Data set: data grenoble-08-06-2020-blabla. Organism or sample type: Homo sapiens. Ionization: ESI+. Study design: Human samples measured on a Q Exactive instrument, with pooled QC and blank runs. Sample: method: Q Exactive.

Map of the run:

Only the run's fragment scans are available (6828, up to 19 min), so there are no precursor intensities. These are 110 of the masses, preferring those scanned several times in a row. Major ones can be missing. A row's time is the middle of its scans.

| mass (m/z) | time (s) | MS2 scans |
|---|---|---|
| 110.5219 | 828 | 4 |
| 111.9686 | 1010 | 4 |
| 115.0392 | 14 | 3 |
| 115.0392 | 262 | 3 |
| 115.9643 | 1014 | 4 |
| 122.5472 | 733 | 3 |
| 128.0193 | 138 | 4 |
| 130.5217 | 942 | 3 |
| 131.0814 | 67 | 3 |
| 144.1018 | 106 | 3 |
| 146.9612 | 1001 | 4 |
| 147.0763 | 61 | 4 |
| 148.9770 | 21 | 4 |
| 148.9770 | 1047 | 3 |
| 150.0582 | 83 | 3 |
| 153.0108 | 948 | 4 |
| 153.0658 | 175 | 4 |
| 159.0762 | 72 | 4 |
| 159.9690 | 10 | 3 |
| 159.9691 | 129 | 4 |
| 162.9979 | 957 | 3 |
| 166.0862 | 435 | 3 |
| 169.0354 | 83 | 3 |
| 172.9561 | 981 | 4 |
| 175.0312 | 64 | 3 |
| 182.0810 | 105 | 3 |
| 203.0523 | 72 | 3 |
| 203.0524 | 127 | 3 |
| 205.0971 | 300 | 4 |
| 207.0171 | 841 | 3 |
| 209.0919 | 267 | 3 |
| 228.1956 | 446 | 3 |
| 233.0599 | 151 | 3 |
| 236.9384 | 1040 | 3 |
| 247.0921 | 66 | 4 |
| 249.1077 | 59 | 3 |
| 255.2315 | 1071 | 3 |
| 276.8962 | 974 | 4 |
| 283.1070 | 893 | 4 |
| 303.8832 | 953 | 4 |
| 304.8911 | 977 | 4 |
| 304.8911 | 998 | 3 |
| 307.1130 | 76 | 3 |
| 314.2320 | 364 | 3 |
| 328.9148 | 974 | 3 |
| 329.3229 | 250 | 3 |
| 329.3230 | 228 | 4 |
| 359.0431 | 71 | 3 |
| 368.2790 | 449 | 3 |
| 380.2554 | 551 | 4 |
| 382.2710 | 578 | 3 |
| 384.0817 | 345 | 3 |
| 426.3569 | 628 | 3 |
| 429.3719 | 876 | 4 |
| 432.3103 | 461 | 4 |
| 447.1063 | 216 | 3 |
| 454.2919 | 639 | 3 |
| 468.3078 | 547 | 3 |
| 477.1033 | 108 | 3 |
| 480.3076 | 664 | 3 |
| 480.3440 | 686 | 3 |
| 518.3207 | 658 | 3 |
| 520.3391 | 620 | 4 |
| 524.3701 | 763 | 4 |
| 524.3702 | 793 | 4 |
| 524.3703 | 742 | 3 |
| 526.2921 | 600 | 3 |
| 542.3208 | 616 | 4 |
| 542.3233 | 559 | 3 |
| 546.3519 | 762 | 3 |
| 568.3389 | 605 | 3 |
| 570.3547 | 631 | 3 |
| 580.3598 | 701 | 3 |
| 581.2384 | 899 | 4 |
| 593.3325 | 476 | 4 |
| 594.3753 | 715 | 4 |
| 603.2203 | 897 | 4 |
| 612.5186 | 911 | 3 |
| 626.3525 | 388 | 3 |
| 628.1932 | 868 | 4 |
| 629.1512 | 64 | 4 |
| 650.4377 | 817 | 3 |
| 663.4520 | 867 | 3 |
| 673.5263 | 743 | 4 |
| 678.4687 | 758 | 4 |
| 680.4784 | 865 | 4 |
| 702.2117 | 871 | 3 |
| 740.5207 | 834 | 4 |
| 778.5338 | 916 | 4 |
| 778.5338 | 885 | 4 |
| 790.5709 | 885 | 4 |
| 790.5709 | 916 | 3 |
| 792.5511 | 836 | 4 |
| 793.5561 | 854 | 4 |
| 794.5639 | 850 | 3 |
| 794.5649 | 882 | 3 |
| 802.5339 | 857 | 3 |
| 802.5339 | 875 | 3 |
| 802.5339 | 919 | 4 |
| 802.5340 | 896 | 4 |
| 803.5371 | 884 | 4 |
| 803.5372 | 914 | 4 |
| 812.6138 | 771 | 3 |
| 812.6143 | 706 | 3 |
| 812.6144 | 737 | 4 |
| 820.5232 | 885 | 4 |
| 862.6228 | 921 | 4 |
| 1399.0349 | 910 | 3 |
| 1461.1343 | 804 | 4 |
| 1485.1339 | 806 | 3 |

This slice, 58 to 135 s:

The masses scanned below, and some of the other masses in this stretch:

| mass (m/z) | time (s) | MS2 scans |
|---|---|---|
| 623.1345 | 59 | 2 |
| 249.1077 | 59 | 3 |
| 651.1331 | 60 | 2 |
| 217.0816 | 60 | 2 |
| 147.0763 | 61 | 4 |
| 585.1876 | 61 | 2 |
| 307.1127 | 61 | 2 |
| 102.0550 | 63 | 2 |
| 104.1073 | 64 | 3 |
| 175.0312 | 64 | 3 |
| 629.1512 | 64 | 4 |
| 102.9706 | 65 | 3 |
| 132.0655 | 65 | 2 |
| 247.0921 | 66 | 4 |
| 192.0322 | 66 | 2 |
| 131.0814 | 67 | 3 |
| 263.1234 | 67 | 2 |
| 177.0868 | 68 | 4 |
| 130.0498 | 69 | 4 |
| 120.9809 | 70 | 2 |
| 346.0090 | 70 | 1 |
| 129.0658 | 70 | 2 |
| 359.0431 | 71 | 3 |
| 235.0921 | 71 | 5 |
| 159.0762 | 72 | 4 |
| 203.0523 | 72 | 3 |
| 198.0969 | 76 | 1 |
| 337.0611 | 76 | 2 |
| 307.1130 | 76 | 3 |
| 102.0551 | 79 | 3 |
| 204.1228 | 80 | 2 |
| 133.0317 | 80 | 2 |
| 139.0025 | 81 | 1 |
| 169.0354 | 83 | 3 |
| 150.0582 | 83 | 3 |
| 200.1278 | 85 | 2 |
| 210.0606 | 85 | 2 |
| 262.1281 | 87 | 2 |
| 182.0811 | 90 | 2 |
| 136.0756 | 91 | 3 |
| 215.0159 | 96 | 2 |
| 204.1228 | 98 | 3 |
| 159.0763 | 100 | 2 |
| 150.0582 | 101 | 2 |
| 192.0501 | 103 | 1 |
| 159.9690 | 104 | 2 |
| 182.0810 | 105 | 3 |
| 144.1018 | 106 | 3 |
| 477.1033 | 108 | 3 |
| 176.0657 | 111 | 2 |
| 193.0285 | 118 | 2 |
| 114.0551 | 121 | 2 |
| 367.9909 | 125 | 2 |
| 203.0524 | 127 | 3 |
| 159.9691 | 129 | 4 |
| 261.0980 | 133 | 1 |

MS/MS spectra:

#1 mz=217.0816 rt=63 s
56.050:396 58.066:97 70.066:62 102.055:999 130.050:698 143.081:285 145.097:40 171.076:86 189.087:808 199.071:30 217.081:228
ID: C8H13N2O5+; most likely C8H12N2O5 as [M+H]+. No structure assigned. Confidence 0.81. Likely class: Carboxylic acids and derivatives.
Structure candidates, most likely first:
2-[4-(carboxymethyl)-3-oxopiperazin-1-yl]acetic acid, O=C(O)CN1CCN(CC(=O)O)C(=O)C1 as [M+H]+, p=0.29
Ethylenediaminetriacetic acid, O=C(O)CNCCN(CC(=O)O)CC(=O)O as [M+H-H2O]+, p=0.18
something else, p=0.53
Fragment ions:
217.081 C8H13N2O5+ precursor
189.087 C7H13N2O4+ (loss of CO)
171.076 C7H11N2O3+ (loss of CH2O2)
143.081 C6H11N2O2+ (loss of C2H2O3)
130.050 C5H8NO3+ (loss of C3H5NO2)
102.055 C4H8NO2+
70.066 C4H8N+
58.066 C3H8N+
56.050 C3H6N+

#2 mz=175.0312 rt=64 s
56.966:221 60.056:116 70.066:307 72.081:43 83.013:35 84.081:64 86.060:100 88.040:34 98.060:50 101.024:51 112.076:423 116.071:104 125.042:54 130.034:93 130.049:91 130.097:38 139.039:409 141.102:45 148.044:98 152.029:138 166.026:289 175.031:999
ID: By mass alone: 101.024 C4H5O3+, 98.060 C5H8NO+. No formula scored well. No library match.

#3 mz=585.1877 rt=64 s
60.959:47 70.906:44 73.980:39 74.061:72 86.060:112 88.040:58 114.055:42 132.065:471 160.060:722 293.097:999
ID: Ion formula C20H33N4O16+; adduct and structure open. Confidence 0.99. Likely class: Carboxylic acids and derivatives.
Fragment ions:
160.060 C6H10NO4+
132.065 C5H10NO3+
114.055 C5H8NO2+
88.040 C3H6NO2+
86.060 C4H8NO+
74.061 C3H8NO+

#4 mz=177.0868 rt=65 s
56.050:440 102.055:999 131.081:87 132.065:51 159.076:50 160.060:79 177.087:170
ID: Likely Ethylenediaminediacetic acid, O=C(O)CNCCNCC(=O)O (C6H12N2O4, [M+H]+). Confidence 0.72. Likely class: Carboxylic acids and derivatives.
Structure candidates for C6H12N2O4 [M+H]+, most likely first:
Ethylenediaminediacetic acid, O=C(O)CNCCNCC(=O)O, p=0.72
2-[2-aminoethyl(carboxymethyl)amino]acetic acid, NCCN(CC(=O)O)CC(=O)O, p=0.11
something else, p=0.17
Fragment ions:
177.087 C6H13N2O4+ precursor
160.060 C6H10NO4+ (loss of NH3)
159.076 C6H11N2O3+ (loss of H2O)
132.065 C5H10NO3+ (loss of CH3NO)
131.081 C5H11N2O2+ (loss of CH2O2)
102.055 C4H8NO2+ (loss of C2H5NO2)
56.050 C3H6N+

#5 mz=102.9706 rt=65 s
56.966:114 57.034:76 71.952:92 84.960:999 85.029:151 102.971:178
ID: Neutral losses: H2O to 84.960, CH2O2 to 56.966. No formula scored well. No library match.

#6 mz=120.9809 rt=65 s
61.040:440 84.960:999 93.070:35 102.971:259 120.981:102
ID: Likely calcium adduct ion: CaCH5O4+. Confidence 0.68.

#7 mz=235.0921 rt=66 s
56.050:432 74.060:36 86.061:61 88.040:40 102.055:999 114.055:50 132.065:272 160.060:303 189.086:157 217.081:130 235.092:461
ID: Likely Ethylenediaminetriacetic acid, O=C(O)CNCCN(CC(=O)O)CC(=O)O (C8H14N2O6, [M+H]+). Confidence 0.71. Likely class: Carboxylic acids and derivatives.
Structure candidates for C8H14N2O6 [M+H]+, most likely first:
Ethylenediaminetriacetic acid, O=C(O)CNCCN(CC(=O)O)CC(=O)O, p=0.71
something else, p=0.29
Fragment ions:
235.092 C8H15N2O6+ precursor
189.086 C7H13N2O4+ (loss of CH2O2)
160.060 C6H10NO4+ (loss of C2H5NO2)
132.065 C5H10NO3+
114.055 C5H8NO2+
102.055 C4H8NO2+
86.061 C4H8NO+
56.050 C3H6N+

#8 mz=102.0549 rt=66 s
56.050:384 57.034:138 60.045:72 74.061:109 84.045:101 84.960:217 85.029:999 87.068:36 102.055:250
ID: C4H8NO2+; most likely C4H7NO2 as [M+H]+. No structure assigned. Confidence 0.72.
Structure candidates for C4H7NO2 [M+H]+, most likely first:
Acetoacetamide, CC(=O)CC(N)=O, p=0.13
something else, p=0.87
Fragment ions:
102.055 C4H8NO2+ precursor
85.029 C4H5O2+ (loss of NH3)
84.045 C4H6NO+ (loss of H2O)
74.061 C3H8NO+ (loss of CO)
60.045 C2H6NO+ (loss of C2H2O)
57.034 C3H5O+ (loss of CH3NO)
56.050 C3H6N+ (loss of CH2O2)

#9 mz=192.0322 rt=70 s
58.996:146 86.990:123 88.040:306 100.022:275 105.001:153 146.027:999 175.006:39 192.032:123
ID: Tentatively 2-methyl-1,3-thiazolidine-2,4-dicarboxylic acid, CC1(C(=O)O)NC(C(=O)O)CS1 (C6H9NO4S, [M+H]+). Confidence 0.50. Likely class: Carboxylic acids and derivatives.
Structure candidates for C6H9NO4S [M+H]+, most likely first:
2-methyl-1,3-thiazolidine-2,4-dicarboxylic acid, CC1(C(=O)O)NC(C(=O)O)CS1, p=0.50
2-(carboxymethyl)-1,3-thiazolidine-4-carboxylic acid, O=C(O)CC1NC(C(=O)O)CS1, p=0.08
2-methyl-1,3-thiazolidine-2,5-dicarboxylic acid, CC1(C(=O)O)NCC(C(=O)O)S1, p=0.05
thiomorpholine-3,5-dicarboxylic acid, O=C(O)C1CSCC(C(=O)O)N1, p=0.04
something else, p=0.33
Fragment ions:
192.032 C6H10NO4S+ precursor
146.027 C5H8NO2S+ (loss of CH2O2)
105.001 C3H5O2S+ (loss of C3H5NO2)
100.022 C4H6NS+ (loss of C2H4O4)
88.040 C3H6NO2+
86.990 C3H3OS+
58.996 C2H3S+

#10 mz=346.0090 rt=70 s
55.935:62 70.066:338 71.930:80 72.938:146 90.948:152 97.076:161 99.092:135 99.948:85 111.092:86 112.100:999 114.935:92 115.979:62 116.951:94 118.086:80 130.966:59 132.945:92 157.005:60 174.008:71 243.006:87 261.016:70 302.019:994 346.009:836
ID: Likely iron adduct ion: FeC10H14N2O8+. Confidence 0.67.

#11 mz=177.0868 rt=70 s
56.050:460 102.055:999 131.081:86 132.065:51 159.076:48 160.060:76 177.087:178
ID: Likely Ethylenediaminediacetic acid, O=C(O)CNCCNCC(=O)O (C6H12N2O4, [M+H]+). Confidence 0.72. Likely class: Carboxylic acids and derivatives.
Structure candidates for C6H12N2O4 [M+H]+, most likely first:
Ethylenediaminediacetic acid, O=C(O)CNCCNCC(=O)O, p=0.72
2-[2-aminoethyl(carboxymethyl)amino]acetic acid, NCCN(CC(=O)O)CC(=O)O, p=0.11
something else, p=0.17
Fragment ions:
177.087 C6H13N2O4+ precursor
160.060 C6H10NO4+ (loss of NH3)
159.076 C6H11N2O3+ (loss of H2O)
132.065 C5H10NO3+ (loss of CH3NO)
131.081 C5H11N2O2+ (loss of CH2O2)
102.055 C4H8NO2+ (loss of C2H5NO2)
56.050 C3H6N+

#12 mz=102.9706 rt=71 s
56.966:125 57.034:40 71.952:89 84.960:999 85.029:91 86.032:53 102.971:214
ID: Neutral losses: H2O to 84.960, CH2O2 to 56.966. No formula scored well. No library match.

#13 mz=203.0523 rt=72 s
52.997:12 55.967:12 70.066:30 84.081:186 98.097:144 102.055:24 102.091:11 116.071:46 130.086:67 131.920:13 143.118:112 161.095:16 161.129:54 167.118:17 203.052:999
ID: No formula scored well. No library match.

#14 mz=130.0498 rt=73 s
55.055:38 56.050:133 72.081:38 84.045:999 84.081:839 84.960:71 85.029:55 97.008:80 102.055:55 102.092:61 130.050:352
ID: Ion formula C5H8NO3+; adduct and structure open. Confidence 0.99. Likely class: Carboxylic acids and derivatives.
Structure candidates, most likely first:
Pyroglutamic acid, O=C1CCC(C(=O)O)N1 as [M+H]+, p=0.28
glutamic acid, NC(CCC(=O)O)C(=O)O as [M+H-H2O]+, p=0.11
4-Oxoproline, O=C1CNC(C(=O)O)C1 as [M+H]+, p=0.05
something else, p=0.56
Fragment ions:
130.050 C5H8NO3+ precursor
102.055 C4H8NO2+ (loss of CO)
85.029 C4H5O2+ (loss of CH3NO)
84.045 C4H6NO+ (loss of CH2O2)
56.050 C3H6N+ (loss of C2H2O3)

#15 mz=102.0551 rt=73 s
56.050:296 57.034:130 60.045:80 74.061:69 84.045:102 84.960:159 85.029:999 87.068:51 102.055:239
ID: C4H8NO2+; most likely C4H7NO2 as [M+H]+. No structure assigned. Confidence 0.73.
Structure candidates for C4H7NO2 [M+H]+, most likely first:
Acetoacetamide, CC(=O)CC(N)=O, p=0.13
something else, p=0.87
Fragment ions:
102.055 C4H8NO2+ precursor
85.029 C4H5O2+ (loss of NH3)
84.045 C4H6NO+ (loss of H2O)
74.061 C3H8NO+ (loss of CO)
60.045 C2H6NO+ (loss of C2H2O)
57.034 C3H5O+ (loss of CH3NO)
56.050 C3H6N+ (loss of CH2O2)

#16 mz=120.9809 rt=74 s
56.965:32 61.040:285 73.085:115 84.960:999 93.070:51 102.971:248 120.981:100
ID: Neutral losses: H2O to 102.971, 2 H2O to 84.960. No formula scored well. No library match.

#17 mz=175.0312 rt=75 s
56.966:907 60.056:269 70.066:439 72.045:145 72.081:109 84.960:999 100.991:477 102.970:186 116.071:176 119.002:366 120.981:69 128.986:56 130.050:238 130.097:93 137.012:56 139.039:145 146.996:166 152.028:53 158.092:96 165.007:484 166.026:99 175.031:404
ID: By mass alone: 130.050 C5H8NO3+. No formula scored well. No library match.

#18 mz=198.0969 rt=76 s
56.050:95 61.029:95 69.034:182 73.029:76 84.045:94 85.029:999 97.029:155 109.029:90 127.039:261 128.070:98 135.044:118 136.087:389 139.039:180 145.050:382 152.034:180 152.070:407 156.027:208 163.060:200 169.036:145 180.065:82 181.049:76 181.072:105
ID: Ion formula C6H16NO6+; adduct and structure open. Confidence 0.99.
Fragment ions:
163.060 C6H11O5+ (loss of H2O + NH3)
145.050 C6H9O4+ (loss of 2 H2O + NH3)
127.039 C6H7O3+
109.029 C6H5O2+
97.029 C5H5O2+
85.029 C4H5O2+
84.045 C4H6NO+
73.029 C3H5O2+
69.034 C4H5O+
61.029 C2H5O2+
56.050 C3H6N+

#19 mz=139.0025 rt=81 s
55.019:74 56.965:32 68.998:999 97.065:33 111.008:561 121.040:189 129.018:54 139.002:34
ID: Ion formula C6H3O4+; adduct and structure open. Possibly formed in the source. Confidence 1.00.
Fragment ions:
139.002 C6H3O4+ precursor
111.008 C5H3O3+ (loss of CO)
68.998 C3HO2+ (loss of C3H2O2)
55.019 C3H3O+ (loss of C3O3)

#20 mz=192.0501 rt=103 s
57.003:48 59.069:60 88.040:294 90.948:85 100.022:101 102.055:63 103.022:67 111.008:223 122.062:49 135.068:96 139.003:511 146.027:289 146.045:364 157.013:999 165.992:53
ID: Ion formula C6H10NO6+; adduct and structure open. Confidence 1.00.
Structure candidates, most likely first:
Aconitic acid, O=C(O)C=C(CC(=O)O)C(=O)O as [M+NH4]+, p=0.24
Nitrilotriacetic acid, O=C(O)CN(CC(=O)O)CC(=O)O as [M+H]+, p=0.05
3-carbamoyl-3-hydroxypentanedioic acid, NC(=O)C(O)(CC(=O)O)CC(=O)O as [M+H]+, p=0.05
NC(CC(=O)O)C(C(=O)O)C(=O)O as [M+H]+ (in silico), p=0.04
3,4-dihydroxyhexa-2,4-dienedioic acid, O=C(O)C=C(O)C(O)=CC(=O)O as [M+NH4]+, p=0.04
something else, p=0.58
Fragment ions:
157.013 C6H5O5+ (loss of H2O + NH3)
146.045 C5H8NO4+ (loss of CH2O2)
111.008 C5H3O3+
102.055 C4H8NO2+ (loss of C2H2O4)
88.040 C3H6NO2+

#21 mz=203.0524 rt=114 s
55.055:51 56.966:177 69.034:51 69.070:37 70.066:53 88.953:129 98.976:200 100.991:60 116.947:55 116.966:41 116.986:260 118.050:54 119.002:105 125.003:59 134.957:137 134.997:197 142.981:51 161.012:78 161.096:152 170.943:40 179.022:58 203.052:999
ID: Likely calcium adduct ion: CaC6H15N2OS+. Confidence 0.55.

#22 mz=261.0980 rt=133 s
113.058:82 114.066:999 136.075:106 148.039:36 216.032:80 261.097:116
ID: C12H13N4O3+; most likely C12H12N4O3 as [M+H]+. No structure assigned. Confidence 0.78.
Structure candidates for C12H12N4O3 [M+H]+, most likely first:
CN1C(N)=NC(=O)C1C1(O)C(=O)Nc2ccccc21, p=0.36
something else, p=0.64
Fragment ions:
261.097 C12H13N4O3+ precursor
136.075 C8H10NO+
114.066 C4H8N3O+

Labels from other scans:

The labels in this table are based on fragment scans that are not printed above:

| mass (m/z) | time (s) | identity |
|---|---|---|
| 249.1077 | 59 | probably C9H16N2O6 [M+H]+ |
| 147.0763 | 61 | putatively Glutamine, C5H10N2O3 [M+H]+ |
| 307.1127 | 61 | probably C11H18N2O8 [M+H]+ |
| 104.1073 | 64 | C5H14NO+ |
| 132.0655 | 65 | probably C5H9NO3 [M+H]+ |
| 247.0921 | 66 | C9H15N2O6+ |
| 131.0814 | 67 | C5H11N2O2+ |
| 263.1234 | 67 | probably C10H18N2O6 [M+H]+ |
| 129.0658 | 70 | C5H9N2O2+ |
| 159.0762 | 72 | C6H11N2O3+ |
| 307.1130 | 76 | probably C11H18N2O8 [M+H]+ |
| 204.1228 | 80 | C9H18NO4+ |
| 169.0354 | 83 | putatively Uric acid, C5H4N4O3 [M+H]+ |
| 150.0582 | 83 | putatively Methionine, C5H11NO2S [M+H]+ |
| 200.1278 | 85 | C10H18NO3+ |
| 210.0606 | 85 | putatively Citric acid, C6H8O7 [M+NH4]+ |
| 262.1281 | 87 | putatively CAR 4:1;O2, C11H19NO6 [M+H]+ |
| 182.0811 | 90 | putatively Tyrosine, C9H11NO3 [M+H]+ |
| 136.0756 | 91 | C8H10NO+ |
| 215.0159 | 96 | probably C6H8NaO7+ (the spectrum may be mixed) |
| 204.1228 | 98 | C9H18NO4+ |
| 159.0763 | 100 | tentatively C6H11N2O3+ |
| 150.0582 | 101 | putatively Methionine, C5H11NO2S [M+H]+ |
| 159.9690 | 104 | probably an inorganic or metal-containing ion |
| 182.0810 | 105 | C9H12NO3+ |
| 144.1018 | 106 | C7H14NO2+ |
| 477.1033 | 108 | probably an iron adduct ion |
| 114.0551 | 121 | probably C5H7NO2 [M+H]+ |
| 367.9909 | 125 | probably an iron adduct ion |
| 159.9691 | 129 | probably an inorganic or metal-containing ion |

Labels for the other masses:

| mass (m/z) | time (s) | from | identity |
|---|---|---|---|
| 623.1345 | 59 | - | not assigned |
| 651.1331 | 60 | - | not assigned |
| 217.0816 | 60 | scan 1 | probably C8H12N2O5 [M+H]+ |
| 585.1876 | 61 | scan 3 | C20H33N4O16+ |
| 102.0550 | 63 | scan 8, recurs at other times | probably C4H7NO2 [M+H]+ (perhaps background, or a peak's tail) |
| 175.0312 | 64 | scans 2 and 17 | not assigned |
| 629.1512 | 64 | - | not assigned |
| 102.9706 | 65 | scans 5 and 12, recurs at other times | not assigned (perhaps background, or a peak's tail) |
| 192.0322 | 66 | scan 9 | tentatively 2-methyl-1,3-thiazolidine-2,4-dicarboxylic acid, C6H9NO4S [M+H]+ |
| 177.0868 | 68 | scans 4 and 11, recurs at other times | likely Ethylenediaminediacetic acid, C6H12N2O4 [M+H]+ (perhaps background, or a peak's tail) |
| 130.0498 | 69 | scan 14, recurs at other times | C5H8NO3+ (perhaps background, or a peak's tail) |
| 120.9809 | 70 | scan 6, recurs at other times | probably a calcium adduct ion (perhaps background, or a peak's tail) |
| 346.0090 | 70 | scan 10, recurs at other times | probably an iron adduct ion (perhaps background, or a peak's tail) |
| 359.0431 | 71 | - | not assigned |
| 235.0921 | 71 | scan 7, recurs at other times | likely Ethylenediaminetriacetic acid, C8H14N2O6 [M+H]+ (perhaps background, or a peak's tail) |
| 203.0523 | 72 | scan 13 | not assigned |
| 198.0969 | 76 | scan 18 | C6H16NO6+ |
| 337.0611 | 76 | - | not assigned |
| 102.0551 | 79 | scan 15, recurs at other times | probably C4H7NO2 [M+H]+ (perhaps background, or a peak's tail) |
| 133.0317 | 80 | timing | probably [M+H-NH3]+ of the molecule that gives 150.0582 (putatively Methionine) |
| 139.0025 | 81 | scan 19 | C6H3O4+ |
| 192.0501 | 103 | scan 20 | C6H10NO6+ |
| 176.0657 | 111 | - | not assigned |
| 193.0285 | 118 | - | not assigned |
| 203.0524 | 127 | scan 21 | probably a calcium adduct ion |
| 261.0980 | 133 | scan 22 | probably C12H12N4O3 [M+H]+ |

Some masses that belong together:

- At 83 s, 2 masses probably come from one molecule, putatively Methionine (C5H11NO2S): 150.0582 [M+H]+ and 133.0317 [M+H-NH3]+.